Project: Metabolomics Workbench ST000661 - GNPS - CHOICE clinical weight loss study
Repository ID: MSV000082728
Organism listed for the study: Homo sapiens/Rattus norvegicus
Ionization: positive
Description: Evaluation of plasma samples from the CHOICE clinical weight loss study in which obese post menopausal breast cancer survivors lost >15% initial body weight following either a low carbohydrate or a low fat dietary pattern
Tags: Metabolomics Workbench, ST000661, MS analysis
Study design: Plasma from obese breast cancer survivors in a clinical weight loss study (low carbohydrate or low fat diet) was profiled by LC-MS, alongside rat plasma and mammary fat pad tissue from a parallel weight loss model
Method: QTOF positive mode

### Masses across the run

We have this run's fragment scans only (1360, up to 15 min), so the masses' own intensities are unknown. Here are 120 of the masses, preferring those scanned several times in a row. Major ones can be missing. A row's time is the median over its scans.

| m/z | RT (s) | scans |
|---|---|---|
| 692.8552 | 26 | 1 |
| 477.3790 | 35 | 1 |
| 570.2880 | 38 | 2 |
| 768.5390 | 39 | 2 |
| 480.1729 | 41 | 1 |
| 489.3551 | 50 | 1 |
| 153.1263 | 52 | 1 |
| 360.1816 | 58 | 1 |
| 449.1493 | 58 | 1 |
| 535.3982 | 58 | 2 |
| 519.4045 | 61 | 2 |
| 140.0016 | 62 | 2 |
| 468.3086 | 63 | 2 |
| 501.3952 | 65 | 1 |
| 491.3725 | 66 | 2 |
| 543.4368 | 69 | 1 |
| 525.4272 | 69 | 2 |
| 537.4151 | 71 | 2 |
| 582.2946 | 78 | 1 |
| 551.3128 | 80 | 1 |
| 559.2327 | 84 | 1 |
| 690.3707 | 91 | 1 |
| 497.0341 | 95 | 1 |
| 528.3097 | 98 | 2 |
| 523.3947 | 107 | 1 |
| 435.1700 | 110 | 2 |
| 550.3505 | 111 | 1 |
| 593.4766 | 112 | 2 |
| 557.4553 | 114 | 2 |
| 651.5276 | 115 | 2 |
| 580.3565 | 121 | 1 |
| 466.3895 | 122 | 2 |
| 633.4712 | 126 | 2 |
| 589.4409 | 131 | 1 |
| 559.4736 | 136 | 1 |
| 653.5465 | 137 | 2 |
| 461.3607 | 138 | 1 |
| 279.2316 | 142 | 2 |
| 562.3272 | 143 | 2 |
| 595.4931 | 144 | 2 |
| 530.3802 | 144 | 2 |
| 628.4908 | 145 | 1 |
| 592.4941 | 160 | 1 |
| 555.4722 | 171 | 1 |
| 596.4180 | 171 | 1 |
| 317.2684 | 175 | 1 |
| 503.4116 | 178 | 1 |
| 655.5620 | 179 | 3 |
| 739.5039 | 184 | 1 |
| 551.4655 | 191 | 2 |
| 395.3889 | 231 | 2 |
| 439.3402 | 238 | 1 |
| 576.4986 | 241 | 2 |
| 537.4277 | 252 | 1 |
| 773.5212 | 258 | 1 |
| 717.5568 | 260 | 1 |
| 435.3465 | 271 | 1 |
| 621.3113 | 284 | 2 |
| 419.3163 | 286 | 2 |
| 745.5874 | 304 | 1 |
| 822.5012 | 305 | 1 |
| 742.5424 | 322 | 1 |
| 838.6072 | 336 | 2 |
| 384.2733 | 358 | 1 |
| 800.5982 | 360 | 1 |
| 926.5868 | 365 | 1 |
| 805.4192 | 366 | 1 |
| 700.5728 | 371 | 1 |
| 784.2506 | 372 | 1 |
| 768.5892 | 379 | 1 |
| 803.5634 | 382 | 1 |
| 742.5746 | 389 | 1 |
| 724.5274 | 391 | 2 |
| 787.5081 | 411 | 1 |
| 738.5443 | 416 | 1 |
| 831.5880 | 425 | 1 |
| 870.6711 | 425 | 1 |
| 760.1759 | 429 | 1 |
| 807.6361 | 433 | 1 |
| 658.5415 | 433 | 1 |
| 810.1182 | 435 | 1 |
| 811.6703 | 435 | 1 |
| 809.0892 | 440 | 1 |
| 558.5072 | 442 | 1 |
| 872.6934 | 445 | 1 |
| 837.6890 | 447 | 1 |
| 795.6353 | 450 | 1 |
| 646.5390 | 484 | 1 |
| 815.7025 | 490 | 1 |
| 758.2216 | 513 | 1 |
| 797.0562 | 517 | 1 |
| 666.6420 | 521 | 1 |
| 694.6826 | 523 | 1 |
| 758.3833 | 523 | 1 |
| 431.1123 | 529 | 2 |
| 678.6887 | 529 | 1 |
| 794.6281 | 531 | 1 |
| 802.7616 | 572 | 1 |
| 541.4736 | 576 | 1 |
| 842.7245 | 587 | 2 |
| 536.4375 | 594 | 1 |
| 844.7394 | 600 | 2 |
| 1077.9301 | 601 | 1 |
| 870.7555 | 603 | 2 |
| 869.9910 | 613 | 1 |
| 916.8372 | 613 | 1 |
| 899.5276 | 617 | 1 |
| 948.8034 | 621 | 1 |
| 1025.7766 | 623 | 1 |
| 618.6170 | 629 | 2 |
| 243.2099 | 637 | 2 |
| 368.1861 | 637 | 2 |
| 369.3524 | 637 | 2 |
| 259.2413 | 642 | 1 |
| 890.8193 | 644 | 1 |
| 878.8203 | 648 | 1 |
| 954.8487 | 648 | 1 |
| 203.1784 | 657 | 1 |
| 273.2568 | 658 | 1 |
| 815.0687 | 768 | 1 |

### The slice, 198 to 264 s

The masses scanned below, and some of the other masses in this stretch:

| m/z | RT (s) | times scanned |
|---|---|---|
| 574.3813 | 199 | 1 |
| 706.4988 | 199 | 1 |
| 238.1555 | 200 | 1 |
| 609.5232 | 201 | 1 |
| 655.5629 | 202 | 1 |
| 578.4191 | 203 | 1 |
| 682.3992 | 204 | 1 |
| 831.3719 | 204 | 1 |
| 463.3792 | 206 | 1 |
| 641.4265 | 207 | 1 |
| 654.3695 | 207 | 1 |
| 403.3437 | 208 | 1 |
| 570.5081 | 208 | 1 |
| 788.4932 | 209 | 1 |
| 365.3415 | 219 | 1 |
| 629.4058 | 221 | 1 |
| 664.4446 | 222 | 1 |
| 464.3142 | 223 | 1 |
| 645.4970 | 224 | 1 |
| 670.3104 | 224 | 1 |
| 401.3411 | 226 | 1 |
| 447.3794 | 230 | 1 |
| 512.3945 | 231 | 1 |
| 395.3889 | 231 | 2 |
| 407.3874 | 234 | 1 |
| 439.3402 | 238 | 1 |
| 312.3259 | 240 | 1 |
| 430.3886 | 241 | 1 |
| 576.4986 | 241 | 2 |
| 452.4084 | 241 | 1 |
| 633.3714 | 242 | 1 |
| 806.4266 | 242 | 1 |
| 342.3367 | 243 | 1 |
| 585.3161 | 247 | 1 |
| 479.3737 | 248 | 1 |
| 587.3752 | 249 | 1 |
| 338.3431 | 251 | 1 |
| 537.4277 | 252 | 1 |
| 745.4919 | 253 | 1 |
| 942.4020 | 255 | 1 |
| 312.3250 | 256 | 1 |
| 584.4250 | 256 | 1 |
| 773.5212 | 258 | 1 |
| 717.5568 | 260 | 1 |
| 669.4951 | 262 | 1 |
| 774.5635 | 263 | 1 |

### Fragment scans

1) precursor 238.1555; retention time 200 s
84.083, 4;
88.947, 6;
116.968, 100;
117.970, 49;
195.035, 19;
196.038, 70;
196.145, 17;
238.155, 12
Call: Tentative composition C12H20N3O2+. Another ion of the same compound would help confirm this. Much of the strong signal is not assigned to this ion.

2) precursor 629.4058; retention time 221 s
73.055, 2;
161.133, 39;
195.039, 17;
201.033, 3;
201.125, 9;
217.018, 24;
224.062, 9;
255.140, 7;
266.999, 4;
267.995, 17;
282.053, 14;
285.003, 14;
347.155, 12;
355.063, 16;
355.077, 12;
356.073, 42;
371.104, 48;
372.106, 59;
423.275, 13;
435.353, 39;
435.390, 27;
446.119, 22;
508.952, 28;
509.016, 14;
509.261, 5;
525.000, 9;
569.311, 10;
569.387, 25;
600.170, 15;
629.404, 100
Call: Tentative composition C37H57O8+. A better scan would help confirm this. Much of the strong signal is not assigned to this ion.

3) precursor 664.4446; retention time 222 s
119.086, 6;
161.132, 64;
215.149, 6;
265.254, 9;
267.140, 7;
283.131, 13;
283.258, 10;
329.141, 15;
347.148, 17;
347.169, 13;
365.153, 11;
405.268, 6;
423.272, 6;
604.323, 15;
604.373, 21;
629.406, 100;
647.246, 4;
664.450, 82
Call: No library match. No formula scored well. Losses from the precursor: H2O + NH3 to 629.406. Fragments with one fitting formula: 161.132 C12H17+, 119.086 C9H11+.

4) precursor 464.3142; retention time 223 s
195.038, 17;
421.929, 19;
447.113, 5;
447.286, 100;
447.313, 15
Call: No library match. Tentative formulas, best first: C23H47NO6P+, score 0.50; C25H42N3O5+, score 0.14.

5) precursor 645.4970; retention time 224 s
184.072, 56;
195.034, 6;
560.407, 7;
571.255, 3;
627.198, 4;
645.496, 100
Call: Ion formula C35H70N2O6P+; adduct and structure open. A better scan would help confirm this.

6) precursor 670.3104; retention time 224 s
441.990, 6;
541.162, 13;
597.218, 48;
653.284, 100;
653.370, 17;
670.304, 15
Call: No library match. Tentative formulas, best first: C32H48NO14+, score 0.13. Losses from the precursor: NH3 to 653.284.

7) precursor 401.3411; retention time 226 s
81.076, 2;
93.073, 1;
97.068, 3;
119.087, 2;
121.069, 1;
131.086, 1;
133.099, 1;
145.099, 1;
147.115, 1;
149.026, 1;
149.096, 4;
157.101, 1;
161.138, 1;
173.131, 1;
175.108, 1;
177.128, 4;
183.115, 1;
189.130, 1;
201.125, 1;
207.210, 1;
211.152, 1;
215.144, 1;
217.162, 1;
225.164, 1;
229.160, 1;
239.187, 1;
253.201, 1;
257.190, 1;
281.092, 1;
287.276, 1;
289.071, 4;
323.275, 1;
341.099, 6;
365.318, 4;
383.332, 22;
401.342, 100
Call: C27H45O2+; most likely C27H44O2 as [M+H]+. No structure assigned. Confidence 0.86. Class: Steroids and steroid derivatives.
Chance of each structure for C27H44O2 [M+H]+: alfacalcidol, C=C1C(=CC=C2CCCC3(C)C2CCC3C(C)CCCC(C)C)CC(O)CC1O, p=27%; 7alpha-Hydroxy-4-cholesten-3-one, CC(C)CCCC(C)C1CCC2C3C(O)C=C4CC(=O)CCC4(C)C3CCC12C, p=8%; cholesta-5,7-dien-3beta,25-diol, CC(CCCC(C)(C)O)C1CCC2C3=CC=C4CC(O)CCC4(C)C3CCC21C, p=7%; 7-alpha-hydroxy-4-cholesten-3-one, CC(C)CCCC(C)C1CCC2C3C(O)CC4=CC(=O)CCC4(C)C3CCC12C, p=4%; not listed, p=54%
Peak assignments: 131.086: C10H11+; 149.096: C10H13O+; 177.128: C12H17O+; 215.144: C15H19O+; 229.160: C16H21O+; 257.190: C18H25O+; 383.332: C27H43O+ (loss of H2O); 401.342: C27H45O2+ precursor

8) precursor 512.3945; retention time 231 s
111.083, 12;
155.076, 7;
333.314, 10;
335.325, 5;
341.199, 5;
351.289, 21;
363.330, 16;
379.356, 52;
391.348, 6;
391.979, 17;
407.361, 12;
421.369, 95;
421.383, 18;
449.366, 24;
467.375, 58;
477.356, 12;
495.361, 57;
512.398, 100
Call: Ion formula C29H54NO6+; adduct and structure open. A better scan would help confirm this.

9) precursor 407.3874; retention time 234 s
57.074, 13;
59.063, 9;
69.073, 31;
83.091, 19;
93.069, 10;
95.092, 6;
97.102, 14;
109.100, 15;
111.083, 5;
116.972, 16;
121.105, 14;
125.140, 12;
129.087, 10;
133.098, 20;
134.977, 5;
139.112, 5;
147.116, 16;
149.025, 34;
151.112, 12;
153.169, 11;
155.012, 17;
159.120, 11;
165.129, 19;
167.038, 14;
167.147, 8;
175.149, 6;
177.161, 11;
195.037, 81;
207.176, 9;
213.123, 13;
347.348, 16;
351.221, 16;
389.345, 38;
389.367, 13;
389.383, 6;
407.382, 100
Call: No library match. No formula scored well. Fragments with one fitting formula: 133.098 C5H13N2O2+, 97.102 C7H13+.

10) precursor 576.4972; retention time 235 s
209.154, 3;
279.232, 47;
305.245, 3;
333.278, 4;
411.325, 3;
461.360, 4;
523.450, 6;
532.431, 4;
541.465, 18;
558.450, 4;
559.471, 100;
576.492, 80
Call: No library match. Tentative formulas, best first: C36H66NO4+, score 0.63. The first would be C36H62O4 as [M+NH4]+. If C36H66NO4+: fragment formulas: 559.471 C36H63O4+, 541.465 C36H61O3+, 279.232 C18H31O2+. Losses from the precursor: NH3 to 559.471.

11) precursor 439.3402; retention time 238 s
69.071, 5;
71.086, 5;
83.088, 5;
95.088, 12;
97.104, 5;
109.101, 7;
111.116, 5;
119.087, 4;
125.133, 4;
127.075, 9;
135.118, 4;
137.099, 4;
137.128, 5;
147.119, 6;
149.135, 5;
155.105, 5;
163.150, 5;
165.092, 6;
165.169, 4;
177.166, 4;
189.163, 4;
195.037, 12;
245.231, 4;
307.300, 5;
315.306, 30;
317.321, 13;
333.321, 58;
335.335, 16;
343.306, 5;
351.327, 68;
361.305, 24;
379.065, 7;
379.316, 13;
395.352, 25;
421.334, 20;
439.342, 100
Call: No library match. No formula scored well. Losses from the precursor: CO2 to 395.352. Fragments with one fitting formula: 135.118 C10H15+, 125.133 C9H17+, 109.101 C8H13+, 71.086 C5H11+, 69.071 C5H9+.

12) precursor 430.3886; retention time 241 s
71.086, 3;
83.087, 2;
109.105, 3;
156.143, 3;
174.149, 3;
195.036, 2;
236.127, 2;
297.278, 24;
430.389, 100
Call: Tentative composition C25H52NO4+. Confidence 0.72.
Peak assignments: 71.086: C5H11+; 174.149: C9H20NO2+; 297.278: C19H37O2+; 430.389: C25H52NO4+ precursor

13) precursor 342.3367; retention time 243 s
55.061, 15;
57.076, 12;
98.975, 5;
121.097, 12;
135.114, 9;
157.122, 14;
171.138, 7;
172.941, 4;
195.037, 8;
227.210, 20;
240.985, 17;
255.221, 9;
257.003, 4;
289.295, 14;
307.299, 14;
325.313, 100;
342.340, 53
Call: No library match. No formula scored well. Losses from the precursor: H2O + NH3 to 307.299. Fragments with one fitting formula: 121.097 C4H13N2O2+.

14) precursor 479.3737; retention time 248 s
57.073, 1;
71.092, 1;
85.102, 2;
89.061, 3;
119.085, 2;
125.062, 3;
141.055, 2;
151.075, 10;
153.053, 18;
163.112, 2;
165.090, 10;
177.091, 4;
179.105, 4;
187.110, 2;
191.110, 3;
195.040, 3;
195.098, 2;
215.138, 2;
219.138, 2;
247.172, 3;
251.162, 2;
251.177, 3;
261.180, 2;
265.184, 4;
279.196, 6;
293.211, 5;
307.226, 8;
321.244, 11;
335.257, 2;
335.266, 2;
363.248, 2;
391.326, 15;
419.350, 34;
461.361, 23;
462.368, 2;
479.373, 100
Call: Ion formula C29H51O5+; adduct and structure open. A better scan would help confirm this.

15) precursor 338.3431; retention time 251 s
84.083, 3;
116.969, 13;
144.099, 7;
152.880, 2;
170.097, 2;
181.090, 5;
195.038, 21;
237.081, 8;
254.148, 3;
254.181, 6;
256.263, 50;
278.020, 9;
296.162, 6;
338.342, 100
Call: Tentative composition C22H44NO+. A better scan would help confirm this.

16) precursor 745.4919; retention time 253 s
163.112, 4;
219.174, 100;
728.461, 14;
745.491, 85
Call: Tentatively CC(C)(C)c1cc(Cn2c(=O)n(Cc3cc(C(C)(C)C)c(O)c(C(C)(C)C)c3)c(=O)n(Cc3cc(C(C)(C)C)c(O)c(C(C)(C)C)c3)c2=O)ccc1O (C44H61N3O6, [M+NH4]+). Confidence 0.67. Class: Benzene and substituted derivatives.
Chance of each structure for C44H61N3O6 [M+NH4]+: CC(C)(C)c1cc(Cn2c(=O)n(Cc3cc(C(C)(C)C)c(O)c(C(C)(C)C)c3)c(=O)n(Cc3cc(C(C)(C)C)c(O)c(C(C)(C)C)c3)c2=O)ccc1O, p=67%; not listed, p=33%
Peak assignments: 163.112: C11H15O+; 219.174: C15H23O+; 745.491: C44H65N4O6+ precursor

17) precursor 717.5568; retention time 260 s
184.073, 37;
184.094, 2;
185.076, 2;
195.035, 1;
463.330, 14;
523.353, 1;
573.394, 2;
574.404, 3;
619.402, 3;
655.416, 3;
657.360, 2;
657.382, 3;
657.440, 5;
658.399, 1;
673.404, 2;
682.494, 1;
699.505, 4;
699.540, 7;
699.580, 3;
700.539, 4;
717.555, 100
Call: Tentatively the lipid SM 34:2;O3 (C39H77N2O7P, [M+H]+). A better scan would help confirm this. Confidence 0.67.
Peak assignments: 184.073: C5H15NO4P+; 463.330: C23H48N2O5P+; 573.394: C31H58O7P+; 717.555: C39H78N2O7P+ precursor

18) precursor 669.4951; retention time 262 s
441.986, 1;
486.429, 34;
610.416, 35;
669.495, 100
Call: Tentative composition C35H71N2NaO6P+. A better scan would help confirm this.

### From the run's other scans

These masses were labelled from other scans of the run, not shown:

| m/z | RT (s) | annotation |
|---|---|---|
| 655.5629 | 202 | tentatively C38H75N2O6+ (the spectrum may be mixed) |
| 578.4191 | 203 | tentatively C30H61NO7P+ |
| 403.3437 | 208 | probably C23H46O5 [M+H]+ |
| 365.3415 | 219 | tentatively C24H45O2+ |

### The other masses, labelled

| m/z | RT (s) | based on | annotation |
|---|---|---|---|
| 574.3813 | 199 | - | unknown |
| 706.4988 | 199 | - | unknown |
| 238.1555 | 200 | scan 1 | tentatively C12H20N3O2+ (the spectrum may be mixed) |
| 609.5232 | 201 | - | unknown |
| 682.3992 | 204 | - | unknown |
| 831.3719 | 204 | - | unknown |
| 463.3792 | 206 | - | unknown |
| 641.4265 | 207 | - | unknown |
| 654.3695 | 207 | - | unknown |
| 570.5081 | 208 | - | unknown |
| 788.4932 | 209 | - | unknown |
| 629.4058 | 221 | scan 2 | tentatively C37H57O8+ (the spectrum may be mixed) |
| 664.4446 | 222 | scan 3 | unknown |
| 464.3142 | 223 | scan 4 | unknown |
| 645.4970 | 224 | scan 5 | probably C35H70N2O6P+ |
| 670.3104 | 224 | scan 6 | unknown |
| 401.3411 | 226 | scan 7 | probably C27H44O2 [M+H]+ |
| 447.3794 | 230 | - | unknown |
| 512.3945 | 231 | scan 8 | probably C29H54NO6+ |
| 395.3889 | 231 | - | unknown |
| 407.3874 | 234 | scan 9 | unknown |
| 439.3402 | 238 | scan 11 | unknown |
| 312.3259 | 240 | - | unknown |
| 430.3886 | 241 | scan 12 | tentatively C25H52NO4+ |
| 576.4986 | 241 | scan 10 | unknown |
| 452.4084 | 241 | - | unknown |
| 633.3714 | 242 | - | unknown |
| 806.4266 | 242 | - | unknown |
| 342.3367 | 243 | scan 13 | unknown |
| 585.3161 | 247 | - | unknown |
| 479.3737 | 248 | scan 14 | probably C29H51O5+ |
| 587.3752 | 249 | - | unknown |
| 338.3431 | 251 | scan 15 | tentatively C22H44NO+ |
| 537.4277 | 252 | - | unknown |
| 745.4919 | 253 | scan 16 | tentatively CC(C)(C)c1cc(Cn2c(=O)n(Cc3cc(C(C)(C)C)c(O)c(C(C)(C)C)c3)c(=O)n(Cc3cc(C(C)(C)C)c(O)c(C(C)(C)C)c3)c2=O)ccc1O, C44H61N3O6 [M+NH4]+, usually a lab contaminant |
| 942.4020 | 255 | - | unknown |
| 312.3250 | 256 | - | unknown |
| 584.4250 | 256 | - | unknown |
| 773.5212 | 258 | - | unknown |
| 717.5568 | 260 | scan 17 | tentatively SM 34:2;O3, C39H77N2O7P [M+H]+ |
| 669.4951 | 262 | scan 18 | tentatively C35H71N2NaO6P+ |
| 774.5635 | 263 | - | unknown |